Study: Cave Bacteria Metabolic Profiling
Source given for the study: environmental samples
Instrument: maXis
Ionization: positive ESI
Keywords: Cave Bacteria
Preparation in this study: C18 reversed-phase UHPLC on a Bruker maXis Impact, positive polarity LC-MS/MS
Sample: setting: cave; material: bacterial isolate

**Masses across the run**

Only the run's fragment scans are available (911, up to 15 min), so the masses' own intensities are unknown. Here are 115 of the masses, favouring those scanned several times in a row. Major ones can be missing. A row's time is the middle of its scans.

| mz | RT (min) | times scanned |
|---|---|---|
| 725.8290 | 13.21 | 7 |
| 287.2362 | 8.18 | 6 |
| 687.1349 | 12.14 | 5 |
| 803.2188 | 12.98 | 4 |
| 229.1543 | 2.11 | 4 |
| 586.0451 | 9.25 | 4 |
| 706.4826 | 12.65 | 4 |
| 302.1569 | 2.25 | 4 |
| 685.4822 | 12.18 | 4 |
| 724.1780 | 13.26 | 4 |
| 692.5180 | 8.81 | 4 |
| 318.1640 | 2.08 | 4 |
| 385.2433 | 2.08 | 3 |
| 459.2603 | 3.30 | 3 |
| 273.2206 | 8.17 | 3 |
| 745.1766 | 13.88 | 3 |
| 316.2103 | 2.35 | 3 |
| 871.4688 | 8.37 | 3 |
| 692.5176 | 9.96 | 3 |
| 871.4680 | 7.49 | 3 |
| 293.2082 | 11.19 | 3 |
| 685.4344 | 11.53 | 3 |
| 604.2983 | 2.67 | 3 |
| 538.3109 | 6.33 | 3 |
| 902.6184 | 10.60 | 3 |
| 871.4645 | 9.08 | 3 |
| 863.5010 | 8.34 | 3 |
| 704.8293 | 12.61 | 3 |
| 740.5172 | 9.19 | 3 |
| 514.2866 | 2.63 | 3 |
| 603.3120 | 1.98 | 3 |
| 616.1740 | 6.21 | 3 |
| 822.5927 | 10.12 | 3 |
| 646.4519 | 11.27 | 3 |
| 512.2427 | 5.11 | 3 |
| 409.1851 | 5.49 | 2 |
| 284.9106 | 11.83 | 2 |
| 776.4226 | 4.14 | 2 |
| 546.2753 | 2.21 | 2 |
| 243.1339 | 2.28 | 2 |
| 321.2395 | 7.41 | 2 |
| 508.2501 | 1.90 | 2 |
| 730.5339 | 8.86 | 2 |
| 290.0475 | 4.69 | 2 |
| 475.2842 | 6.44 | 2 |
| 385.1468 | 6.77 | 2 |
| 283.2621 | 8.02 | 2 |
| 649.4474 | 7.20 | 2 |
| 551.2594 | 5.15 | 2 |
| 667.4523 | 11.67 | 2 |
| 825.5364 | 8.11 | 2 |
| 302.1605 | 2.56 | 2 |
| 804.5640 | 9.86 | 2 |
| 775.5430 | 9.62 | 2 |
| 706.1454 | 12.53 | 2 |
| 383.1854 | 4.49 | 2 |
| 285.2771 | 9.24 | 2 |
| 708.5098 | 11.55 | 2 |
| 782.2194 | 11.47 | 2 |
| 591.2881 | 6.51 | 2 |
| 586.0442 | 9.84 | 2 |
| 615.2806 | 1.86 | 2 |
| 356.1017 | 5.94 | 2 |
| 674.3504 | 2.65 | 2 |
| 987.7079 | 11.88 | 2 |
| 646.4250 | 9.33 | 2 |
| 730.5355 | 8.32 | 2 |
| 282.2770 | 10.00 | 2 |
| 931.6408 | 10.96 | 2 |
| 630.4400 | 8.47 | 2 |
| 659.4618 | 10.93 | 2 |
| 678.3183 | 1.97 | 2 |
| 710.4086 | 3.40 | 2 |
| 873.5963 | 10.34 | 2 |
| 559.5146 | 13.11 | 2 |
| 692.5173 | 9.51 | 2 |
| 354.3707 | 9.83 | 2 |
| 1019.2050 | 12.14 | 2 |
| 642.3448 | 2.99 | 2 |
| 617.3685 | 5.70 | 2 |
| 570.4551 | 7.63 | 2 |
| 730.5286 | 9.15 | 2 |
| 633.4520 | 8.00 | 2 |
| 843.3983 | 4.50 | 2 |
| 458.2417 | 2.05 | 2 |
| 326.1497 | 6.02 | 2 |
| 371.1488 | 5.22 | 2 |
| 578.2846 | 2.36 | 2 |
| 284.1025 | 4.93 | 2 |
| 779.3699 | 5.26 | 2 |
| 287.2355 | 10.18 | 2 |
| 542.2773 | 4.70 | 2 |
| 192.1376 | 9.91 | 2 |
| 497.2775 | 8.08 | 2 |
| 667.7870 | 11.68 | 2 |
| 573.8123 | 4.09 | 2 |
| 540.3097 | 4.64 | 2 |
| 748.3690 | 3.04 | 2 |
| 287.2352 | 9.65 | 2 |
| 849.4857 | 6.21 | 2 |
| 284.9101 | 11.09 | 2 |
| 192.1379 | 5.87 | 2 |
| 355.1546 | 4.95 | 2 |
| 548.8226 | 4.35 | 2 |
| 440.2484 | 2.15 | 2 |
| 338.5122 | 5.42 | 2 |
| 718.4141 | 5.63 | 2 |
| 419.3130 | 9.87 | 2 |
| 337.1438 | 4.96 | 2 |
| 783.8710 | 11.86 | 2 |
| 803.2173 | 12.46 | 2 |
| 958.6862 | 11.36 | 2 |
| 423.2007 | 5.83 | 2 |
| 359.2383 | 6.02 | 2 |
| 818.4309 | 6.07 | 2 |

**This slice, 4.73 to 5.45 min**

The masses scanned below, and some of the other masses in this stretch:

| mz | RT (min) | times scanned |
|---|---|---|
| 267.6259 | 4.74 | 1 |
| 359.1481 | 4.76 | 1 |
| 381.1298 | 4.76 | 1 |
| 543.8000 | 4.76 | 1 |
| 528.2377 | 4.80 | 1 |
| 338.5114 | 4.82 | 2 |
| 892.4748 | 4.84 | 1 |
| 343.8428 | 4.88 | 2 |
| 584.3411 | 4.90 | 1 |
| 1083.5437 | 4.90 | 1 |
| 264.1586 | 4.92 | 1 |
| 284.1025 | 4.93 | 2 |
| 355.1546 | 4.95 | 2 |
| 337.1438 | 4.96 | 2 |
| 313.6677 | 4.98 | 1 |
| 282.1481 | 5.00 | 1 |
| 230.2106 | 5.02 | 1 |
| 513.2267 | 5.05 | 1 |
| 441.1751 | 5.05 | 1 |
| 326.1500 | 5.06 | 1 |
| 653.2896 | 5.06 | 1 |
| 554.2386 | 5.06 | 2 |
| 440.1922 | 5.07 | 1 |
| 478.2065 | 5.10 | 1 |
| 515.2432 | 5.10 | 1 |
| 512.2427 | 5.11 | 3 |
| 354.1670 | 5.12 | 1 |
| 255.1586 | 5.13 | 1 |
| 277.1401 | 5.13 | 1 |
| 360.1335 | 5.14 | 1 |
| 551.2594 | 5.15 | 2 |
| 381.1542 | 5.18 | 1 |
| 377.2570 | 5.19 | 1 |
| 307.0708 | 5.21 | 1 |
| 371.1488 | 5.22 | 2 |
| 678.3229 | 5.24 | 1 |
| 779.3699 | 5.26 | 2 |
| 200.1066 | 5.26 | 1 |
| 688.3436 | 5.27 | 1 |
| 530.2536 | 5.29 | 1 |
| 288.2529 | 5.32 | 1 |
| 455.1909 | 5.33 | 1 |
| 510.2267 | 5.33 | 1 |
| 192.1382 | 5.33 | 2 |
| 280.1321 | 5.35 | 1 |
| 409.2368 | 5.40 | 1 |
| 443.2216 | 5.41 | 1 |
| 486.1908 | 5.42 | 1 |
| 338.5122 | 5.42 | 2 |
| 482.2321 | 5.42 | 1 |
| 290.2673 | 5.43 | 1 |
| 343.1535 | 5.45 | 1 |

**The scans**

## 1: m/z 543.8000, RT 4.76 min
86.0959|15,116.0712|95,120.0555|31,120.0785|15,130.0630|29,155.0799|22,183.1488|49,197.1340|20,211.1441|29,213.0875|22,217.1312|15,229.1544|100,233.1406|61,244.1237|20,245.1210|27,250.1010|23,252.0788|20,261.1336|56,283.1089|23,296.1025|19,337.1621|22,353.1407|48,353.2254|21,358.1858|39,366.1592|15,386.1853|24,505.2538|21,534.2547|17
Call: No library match. No formula scored well. Small ions: 116.0712 C5H10NO2+, 86.0959 C5H12N+.

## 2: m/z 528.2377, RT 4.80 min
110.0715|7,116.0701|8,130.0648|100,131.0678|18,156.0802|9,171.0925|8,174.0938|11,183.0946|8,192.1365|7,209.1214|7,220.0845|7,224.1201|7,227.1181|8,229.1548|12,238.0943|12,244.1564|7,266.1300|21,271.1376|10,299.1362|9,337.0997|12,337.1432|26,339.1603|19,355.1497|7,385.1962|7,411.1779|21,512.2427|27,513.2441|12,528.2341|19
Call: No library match. No formula scored well. Small ions: 116.0701 C5H10NO2+.

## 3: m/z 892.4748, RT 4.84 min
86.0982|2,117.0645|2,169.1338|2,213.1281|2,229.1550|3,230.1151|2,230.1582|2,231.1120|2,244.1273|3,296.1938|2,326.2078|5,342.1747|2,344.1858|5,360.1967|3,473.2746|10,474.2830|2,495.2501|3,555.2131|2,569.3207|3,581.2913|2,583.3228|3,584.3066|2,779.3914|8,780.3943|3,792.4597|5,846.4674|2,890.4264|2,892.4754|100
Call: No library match. No formula scored well. Precursor loses CH2O2 to 846.4674. Small ions: 117.0645 C4H9N2O2+, 86.0982 C5H12N+. Possible markers: 86.0982 (leucine or isoleucine immonium).

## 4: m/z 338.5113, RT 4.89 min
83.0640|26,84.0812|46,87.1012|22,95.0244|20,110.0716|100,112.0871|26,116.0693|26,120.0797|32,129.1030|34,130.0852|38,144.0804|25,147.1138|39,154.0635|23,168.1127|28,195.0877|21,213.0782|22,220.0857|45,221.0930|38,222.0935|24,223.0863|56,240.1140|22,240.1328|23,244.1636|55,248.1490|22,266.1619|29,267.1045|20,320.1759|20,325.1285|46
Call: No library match. No formula scored well. Small ions: 116.0693 C5H10NO2+, 84.0812 C5H10N+. Possible markers: 84.0812 (lysine or pipecolate immonium).

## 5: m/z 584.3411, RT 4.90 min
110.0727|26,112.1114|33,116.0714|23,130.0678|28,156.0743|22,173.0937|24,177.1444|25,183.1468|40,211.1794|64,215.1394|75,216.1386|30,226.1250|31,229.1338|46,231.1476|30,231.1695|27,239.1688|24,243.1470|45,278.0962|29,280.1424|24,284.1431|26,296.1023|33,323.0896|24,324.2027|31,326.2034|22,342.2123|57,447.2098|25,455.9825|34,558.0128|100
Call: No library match. No formula scored well. Small ions: 116.0714 C5H10NO2+, 112.1114 C7H14N+.

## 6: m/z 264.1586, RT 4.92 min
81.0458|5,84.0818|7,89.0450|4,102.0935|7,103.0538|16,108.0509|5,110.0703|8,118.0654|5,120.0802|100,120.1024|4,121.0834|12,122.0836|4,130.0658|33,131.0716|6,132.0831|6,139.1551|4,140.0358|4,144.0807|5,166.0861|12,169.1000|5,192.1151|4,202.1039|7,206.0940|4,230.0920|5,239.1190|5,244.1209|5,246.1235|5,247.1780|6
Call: C15H22NO3+; most likely C15H21NO3 as [M+H]+. No structure assigned. Confidence 0.98. Class: Carboxylic acids and derivatives.
Chance of each structure for C15H21NO3 [M+H]+: 2-(4-methylpentanoylamino)-3-phenylpropanoic acid, CC(C)CCC(=O)NC(Cc1ccccc1)C(=O)O 14%; Phe-C6:0, CCCCCC(=O)NC(Cc1ccccc1)C(=O)O 4%; none of these 82%
Assigned peaks: 169.1000 C13H13+; 166.0861 C9H12NO2+ (C6H10O lost); 144.0807 C10H10N+; 130.0658 C9H8N+; 120.0802 C8H10N+; 118.0654 C8H8N+; 103.0538 C8H7+; 84.0818 C5H10N+

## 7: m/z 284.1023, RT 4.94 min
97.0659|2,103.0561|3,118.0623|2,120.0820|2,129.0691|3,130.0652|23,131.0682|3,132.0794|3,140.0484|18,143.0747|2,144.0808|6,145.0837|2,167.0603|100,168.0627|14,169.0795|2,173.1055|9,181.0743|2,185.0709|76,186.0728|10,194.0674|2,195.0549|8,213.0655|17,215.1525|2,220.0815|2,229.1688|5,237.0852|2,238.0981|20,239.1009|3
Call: C15H14N3O3+; most likely C15H13N3O3 as [M+H]+. No structure assigned. Confidence 0.96. Class: Indoles and derivatives.
Chance of each structure for C15H13N3O3 [M+H]+: 2-(9H-pyrido[3,4-b]indole-3-carbonylamino)propanoic acid, CC(NC(=O)c1cc2c(cn1)[nH]c1ccccc12)C(=O)O 51%; CC(NC(=O)c1nccc2c1[nH]c1ccccc12)C(=O)O (in silico) 8%; none of these 41%
Assigned peaks: 238.0981 C14H12N3O+ (CH2O2 lost); 213.0655 C12H9N2O2+ (C3H5NO lost); 195.0549 C12H7N2O+ (C3H7NO2 lost); 185.0709 C11H9N2O+ (C4H5NO2 lost); 167.0603 C11H7N2+; 144.0808 C10H10N+; 140.0484 C10H6N+; 130.0652 C9H8N+

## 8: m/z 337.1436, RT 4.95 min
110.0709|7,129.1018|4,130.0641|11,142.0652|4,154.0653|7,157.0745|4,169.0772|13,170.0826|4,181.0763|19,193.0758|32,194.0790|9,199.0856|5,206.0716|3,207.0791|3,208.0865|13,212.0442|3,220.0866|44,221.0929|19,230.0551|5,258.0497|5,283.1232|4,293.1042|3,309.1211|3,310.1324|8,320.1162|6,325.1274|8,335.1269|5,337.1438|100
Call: C22H17N4+; most likely C22H16N4 as [M+H]+. No structure assigned. Confidence 0.95.
Assigned peaks: 337.1438 C22H17N4+ (precursor); 320.1162 C22H14N3+ (NH3 lost); 310.1324 C21H16N3+ (HCN lost); 293.1042 C21H13N2+ (CH4N2 lost); 283.1232 C20H15N2+ (C2H2N2 lost); 220.0866 C14H10N3+; 208.0865 C13H10N3+; 206.0716 C13H8N3+; 193.0758 C13H9N2+; 181.0763 C12H9N2+; 169.0772 C11H9N2+; 157.0745 C10H9N2+; 154.0653 C11H8N+; 142.0652 C10H8N+; 130.0641 C9H8N+; 110.0709 C5H8N3+

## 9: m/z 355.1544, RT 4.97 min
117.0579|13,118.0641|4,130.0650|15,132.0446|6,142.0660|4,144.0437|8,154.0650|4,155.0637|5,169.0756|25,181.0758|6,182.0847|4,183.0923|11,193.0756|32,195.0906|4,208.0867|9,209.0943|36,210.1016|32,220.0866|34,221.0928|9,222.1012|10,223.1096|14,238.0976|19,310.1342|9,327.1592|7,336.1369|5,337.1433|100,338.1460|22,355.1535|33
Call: C22H19N4O+; most likely C22H18N4O as [M+H]+. No structure assigned. Confidence 0.91. Class: Indoles and derivatives.
Assigned peaks: 355.1535 C22H19N4O+ (precursor); 337.1433 C22H17N4+ (H2O lost); 327.1592 C21H19N4+ (CO lost); 310.1342 C21H16N3+ (CH3NO lost); 238.0976 C14H12N3O+; 222.1012 C14H12N3+; 220.0866 C14H10N3+; 210.1016 C13H12N3+; 208.0867 C13H10N3+; 193.0756 C13H9N2+; 183.0923 C12H11N2+; 181.0758 C12H9N2+; 169.0756 C11H9N2+; 144.0437 C9H6NO+; 132.0446 C8H6NO+; 130.0650 C9H8N+

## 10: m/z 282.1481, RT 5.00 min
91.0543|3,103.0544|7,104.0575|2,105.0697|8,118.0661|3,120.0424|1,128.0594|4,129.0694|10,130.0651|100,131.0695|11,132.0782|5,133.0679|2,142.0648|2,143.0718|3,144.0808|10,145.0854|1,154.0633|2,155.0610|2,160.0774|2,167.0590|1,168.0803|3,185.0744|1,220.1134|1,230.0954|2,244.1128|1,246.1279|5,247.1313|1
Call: C18H20NO2+; most likely C18H19NO2 as [M+H]+. No structure assigned. Confidence 0.99. Class: Indoles and derivatives.
Chance of each structure for C18H19NO2 [M+H]+: 1-(1H-indol-3-yl)-4-phenylbutane-2,3-diol, OC(Cc1ccccc1)C(O)Cc1c[nH]c2ccccc12 (in silico) 19%; none of these 81%
Assigned peaks: 246.1279 C18H16N+ (2 H2O lost); 144.0808 C10H10N+; 130.0651 C9H8N+; 129.0694 C10H9+; 105.0697 C8H9+; 103.0544 C8H7+

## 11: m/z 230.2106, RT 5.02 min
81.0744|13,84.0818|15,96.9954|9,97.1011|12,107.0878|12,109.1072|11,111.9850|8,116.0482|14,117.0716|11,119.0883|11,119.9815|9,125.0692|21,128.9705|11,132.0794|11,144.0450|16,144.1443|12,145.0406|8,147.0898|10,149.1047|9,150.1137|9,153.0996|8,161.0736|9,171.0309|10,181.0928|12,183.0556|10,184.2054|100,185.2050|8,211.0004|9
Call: Best ion formula, uncertain: C13H28NO2+. Much of the strong signal is not assigned to this ion.

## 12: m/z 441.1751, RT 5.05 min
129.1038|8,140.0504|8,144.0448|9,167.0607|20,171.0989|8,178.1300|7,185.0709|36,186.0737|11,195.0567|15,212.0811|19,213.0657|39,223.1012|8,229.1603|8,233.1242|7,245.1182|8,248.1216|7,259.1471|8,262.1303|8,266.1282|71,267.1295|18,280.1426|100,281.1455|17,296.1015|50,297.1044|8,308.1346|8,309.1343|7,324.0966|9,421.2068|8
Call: C22H25N4O6+; most likely C22H24N4O6 as [M+H]+. No structure assigned. Confidence 0.93. Class: Carboxylic acids and derivatives.
Assigned peaks: 324.0966 C17H14N3O4+; 309.1343 C17H17N4O2+; 296.1015 C16H14N3O3+; 280.1426 C17H18N3O+; 266.1282 C16H16N3O+; 248.1216 C9H18N3O5+; 245.1182 C15H17O3+; 233.1242 C8H17N4O4+; 229.1603 C16H21O+; 223.1012 C6H15N4O5+; 213.0657 C12H9N2O2+; 212.0811 C12H10N3O+; 195.0567 C12H7N2O+; 185.0709 C11H9N2O+; 167.0607 C11H7N2+; 144.0448 C9H6NO+; 140.0504 C10H6N+; 129.1038 C6H13N2O+

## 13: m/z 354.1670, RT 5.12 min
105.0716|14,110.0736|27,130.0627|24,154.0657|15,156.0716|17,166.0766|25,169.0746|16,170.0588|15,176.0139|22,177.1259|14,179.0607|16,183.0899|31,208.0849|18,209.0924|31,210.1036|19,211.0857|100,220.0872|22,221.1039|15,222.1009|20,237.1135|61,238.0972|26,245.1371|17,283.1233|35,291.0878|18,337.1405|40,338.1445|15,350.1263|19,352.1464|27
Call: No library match. Ranked ion formulas (unconfirmed): C16H24N3O6+, score 0.46. Precursor loses NH3 to 337.1405.

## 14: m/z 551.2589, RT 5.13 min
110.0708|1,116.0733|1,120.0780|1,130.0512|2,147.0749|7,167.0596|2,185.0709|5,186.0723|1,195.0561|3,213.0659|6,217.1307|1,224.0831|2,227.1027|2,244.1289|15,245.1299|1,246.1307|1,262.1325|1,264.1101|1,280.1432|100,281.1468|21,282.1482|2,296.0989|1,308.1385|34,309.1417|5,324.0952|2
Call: C28H35N6O6+; most likely C28H34N6O6 as [M+H]+. No structure assigned. Confidence 0.95. Class: Carboxylic acids and derivatives.
Assigned peaks: 244.1289 C10H18N3O4+; 213.0659 C12H9N2O2+; 185.0709 C11H9N2O+

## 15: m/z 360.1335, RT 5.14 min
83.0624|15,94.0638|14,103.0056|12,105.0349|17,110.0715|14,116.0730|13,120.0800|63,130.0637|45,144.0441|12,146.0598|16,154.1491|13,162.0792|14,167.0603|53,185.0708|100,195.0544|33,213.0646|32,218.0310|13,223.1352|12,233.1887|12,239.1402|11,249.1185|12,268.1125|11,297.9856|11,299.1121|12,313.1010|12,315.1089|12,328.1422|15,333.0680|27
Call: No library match. Ranked ion formulas (unconfirmed): C21H18N3O3+, score 0.25.

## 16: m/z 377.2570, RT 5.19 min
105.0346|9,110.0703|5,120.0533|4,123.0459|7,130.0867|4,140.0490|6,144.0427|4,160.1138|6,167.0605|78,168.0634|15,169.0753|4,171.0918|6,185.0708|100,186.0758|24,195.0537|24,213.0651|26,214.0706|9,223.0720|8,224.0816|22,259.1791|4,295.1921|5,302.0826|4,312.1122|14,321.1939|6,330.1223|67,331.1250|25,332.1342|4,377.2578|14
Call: Best ion formula, uncertain: C25H33N2O+. Confidence 0.63.
Assigned peaks: 377.2578 C25H33N2O+ (precursor); 321.1939 C21H25N2O+ (C4H8 lost); 195.0537 C12H7N2O+; 185.0708 C11H9N2O+; 171.0918 C11H11N2+; 167.0605 C11H7N2+; 160.1138 C11H14N+; 144.0427 C9H6NO+; 140.0490 C10H6N+; 105.0346 C7H5O+

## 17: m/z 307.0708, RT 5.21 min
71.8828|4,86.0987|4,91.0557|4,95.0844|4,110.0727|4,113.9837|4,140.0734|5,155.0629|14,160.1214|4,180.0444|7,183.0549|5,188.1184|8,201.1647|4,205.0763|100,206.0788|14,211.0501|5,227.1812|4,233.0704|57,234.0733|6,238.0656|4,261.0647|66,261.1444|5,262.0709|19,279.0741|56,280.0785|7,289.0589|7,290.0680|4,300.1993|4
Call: C17H11N2O4+; most likely C17H10N2O4 as [M+H]+. No structure assigned. Confidence 0.96. Class: Harmala alkaloids.
Chance of each structure for C17H10N2O4 [M+H]+: O=C(O)c1cc2c([nH]c3ccccc32)c(C(=O)c2ccco2)n1 (in silico) 14%; O=Cc1ccc(-c2nc(C(=O)O)cc3c2[nH]c2ccccc23)o1 (in silico) 3%; none of these 83%
Assigned peaks: 289.0589 C17H9N2O3+ (H2O lost); 279.0741 C16H11N2O3+ (CO lost); 261.0647 C16H9N2O2+ (CH2O2 lost); 233.0704 C15H9N2O+ (C2H2O3 lost); 211.0501 C12H7N2O2+ (C5H4O2 lost); 205.0763 C14H9N2+; 183.0549 C11H7N2O+

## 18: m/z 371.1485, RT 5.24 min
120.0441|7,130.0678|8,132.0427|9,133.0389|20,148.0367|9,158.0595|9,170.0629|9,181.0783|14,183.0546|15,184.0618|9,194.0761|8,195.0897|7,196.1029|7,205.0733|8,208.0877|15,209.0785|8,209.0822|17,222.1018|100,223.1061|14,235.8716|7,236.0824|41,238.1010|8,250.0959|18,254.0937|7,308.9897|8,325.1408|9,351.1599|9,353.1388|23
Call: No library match. No formula scored well. Precursor loses H2O to 353.1388.

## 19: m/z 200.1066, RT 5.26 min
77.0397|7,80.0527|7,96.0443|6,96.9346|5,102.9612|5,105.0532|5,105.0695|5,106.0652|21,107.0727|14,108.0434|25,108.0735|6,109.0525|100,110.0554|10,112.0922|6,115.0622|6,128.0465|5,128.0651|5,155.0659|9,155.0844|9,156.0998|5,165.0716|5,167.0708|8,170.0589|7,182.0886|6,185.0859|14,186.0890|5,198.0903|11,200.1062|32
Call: C13H14NO+; most likely C13H13NO as [M+H]+. No structure assigned. Confidence 0.91. Class: Benzene and substituted derivatives.
Assigned peaks: 200.1062 C13H14NO+ (precursor); 170.0589 C11H8NO+ (C2H6 lost); 165.0716 C13H9+ (H2O + NH3 lost); 155.0844 C12H11+ (CH3NO lost); 108.0434 C6H6NO+ (C7H8 lost); 106.0652 C7H8N+ (C6H6O lost); 105.0695 C8H9+ (C5H5NO lost); 96.0443 C5H6NO+; 77.0397 C6H5+

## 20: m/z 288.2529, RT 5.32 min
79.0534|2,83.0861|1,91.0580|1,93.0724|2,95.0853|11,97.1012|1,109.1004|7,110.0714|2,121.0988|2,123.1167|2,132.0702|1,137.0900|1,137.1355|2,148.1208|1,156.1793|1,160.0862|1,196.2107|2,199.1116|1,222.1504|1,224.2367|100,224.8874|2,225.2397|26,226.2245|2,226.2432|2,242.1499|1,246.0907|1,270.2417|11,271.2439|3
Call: C16H34NO3+; most likely C16H33NO3 as [M+H]+. No structure assigned. Confidence 0.97.
Chance of each structure for C16H33NO3 [M+H]+: CCCCCCCCCCCCCC(O)C(N)C(=O)O (in silico) 8%; NC(CCCCCCCCCCCCCCO)C(=O)O (in silico) 5%; none of these 87%
Assigned peaks: 270.2417 C16H32NO2+ (H2O lost); 224.2367 C15H30N+ (CH2O2 + H2O lost); 109.1004 C8H13+; 95.0853 C7H11+

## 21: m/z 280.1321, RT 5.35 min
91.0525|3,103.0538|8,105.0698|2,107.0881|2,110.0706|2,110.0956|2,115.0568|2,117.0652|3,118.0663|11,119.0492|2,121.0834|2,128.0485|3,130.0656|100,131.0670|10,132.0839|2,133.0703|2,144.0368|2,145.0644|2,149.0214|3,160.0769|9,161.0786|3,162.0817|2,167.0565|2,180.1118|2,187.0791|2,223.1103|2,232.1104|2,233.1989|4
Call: Formula C18H17NO2 ([M+H]+), rings plus double bonds: 11. No structure assigned.
Assigned peaks: 160.0769 C10H10NO+; 130.0656 C9H8N+; 118.0663 C8H8N+; 103.0538 C8H7+

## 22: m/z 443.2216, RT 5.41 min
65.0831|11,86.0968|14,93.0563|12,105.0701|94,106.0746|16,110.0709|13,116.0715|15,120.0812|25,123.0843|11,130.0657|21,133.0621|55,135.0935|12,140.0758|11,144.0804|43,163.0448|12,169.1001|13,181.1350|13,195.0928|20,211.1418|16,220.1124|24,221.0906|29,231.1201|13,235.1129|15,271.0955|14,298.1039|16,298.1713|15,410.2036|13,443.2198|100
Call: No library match. No formula scored well. Small ions: 130.0657 C9H8N+, 116.0715 C5H10NO2+, 86.0968 C5H12N+. Possible markers: 130.0657 (indole methylene).

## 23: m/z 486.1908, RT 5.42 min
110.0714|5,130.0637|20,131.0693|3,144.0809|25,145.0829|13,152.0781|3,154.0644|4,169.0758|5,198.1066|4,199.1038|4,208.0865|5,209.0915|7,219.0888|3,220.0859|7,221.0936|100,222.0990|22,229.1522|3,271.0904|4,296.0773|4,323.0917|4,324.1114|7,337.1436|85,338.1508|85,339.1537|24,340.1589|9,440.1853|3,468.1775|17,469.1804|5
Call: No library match. Ranked ion formulas (unconfirmed): C21H32N3O8S+, score 0.18; C24H28N3O8+, score 0.09. Precursor loses H2O to 468.1775.

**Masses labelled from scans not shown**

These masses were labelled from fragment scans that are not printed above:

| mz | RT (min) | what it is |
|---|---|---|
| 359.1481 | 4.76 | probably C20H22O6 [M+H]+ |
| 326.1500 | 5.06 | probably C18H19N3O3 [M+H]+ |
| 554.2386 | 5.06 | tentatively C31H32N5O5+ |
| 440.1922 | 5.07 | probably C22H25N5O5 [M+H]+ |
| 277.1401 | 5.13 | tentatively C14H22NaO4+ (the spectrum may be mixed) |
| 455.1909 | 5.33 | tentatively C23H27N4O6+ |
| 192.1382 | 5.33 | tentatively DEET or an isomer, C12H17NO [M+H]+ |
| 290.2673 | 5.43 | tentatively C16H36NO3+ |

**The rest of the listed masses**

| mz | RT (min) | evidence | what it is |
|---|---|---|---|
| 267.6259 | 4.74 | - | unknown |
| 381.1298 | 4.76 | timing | probably [M+Na]+ of the molecule that gives 359.1481 (C20H22O6) |
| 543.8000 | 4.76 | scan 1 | unknown |
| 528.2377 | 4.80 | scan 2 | unknown |
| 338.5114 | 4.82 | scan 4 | unknown |
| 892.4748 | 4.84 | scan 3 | unknown |
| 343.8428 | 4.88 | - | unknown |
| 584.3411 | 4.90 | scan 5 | unknown |
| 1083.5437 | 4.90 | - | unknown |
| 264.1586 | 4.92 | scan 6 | probably C15H21NO3 [M+H]+ |
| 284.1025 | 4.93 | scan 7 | probably C15H13N3O3 [M+H]+ |
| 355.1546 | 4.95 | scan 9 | probably C22H18N4O [M+H]+ |
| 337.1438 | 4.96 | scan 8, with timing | probably [M+H-H2O]+ of the molecule that gives 355.1546 (C22H18N4O) |
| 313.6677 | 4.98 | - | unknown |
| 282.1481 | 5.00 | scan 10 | probably C18H19NO2 [M+H]+ |
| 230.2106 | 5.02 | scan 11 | tentatively C13H28NO2+ (the spectrum may be mixed) |
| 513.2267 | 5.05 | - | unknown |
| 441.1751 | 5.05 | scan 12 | probably C22H24N4O6 [M+H]+ |
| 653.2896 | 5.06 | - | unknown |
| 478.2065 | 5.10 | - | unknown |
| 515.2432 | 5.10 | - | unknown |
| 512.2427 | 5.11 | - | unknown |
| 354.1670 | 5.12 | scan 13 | unknown |
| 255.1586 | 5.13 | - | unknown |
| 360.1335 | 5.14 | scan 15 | unknown |
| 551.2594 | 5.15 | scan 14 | probably C28H34N6O6 [M+H]+ |
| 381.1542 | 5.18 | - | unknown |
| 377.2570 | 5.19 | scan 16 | tentatively C25H33N2O+ |
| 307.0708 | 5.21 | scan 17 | probably C17H10N2O4 [M+H]+ |
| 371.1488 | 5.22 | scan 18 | unknown |
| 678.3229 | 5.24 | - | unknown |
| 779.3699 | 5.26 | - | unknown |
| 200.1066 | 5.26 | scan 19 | probably C13H13NO [M+H]+ |
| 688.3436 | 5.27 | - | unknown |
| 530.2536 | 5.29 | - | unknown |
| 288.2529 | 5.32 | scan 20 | probably C16H33NO3 [M+H]+ |
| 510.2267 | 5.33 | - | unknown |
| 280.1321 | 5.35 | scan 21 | probably C18H17NO2 [M+H]+ |
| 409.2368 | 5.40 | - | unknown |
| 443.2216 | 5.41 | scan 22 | unknown |
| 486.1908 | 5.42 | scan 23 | unknown |
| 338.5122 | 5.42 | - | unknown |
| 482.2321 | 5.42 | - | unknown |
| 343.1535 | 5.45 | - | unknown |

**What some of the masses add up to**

- At 4.76 min, 2 masses probably come from one molecule, C20H22O6: 359.1481 [M+H]+ and 381.1298 [M+Na]+.
- At 4.95 min, 2 masses probably come from one molecule, C22H18N4O: 355.1546 [M+H]+ and 337.1438 [M+H-H2O]+.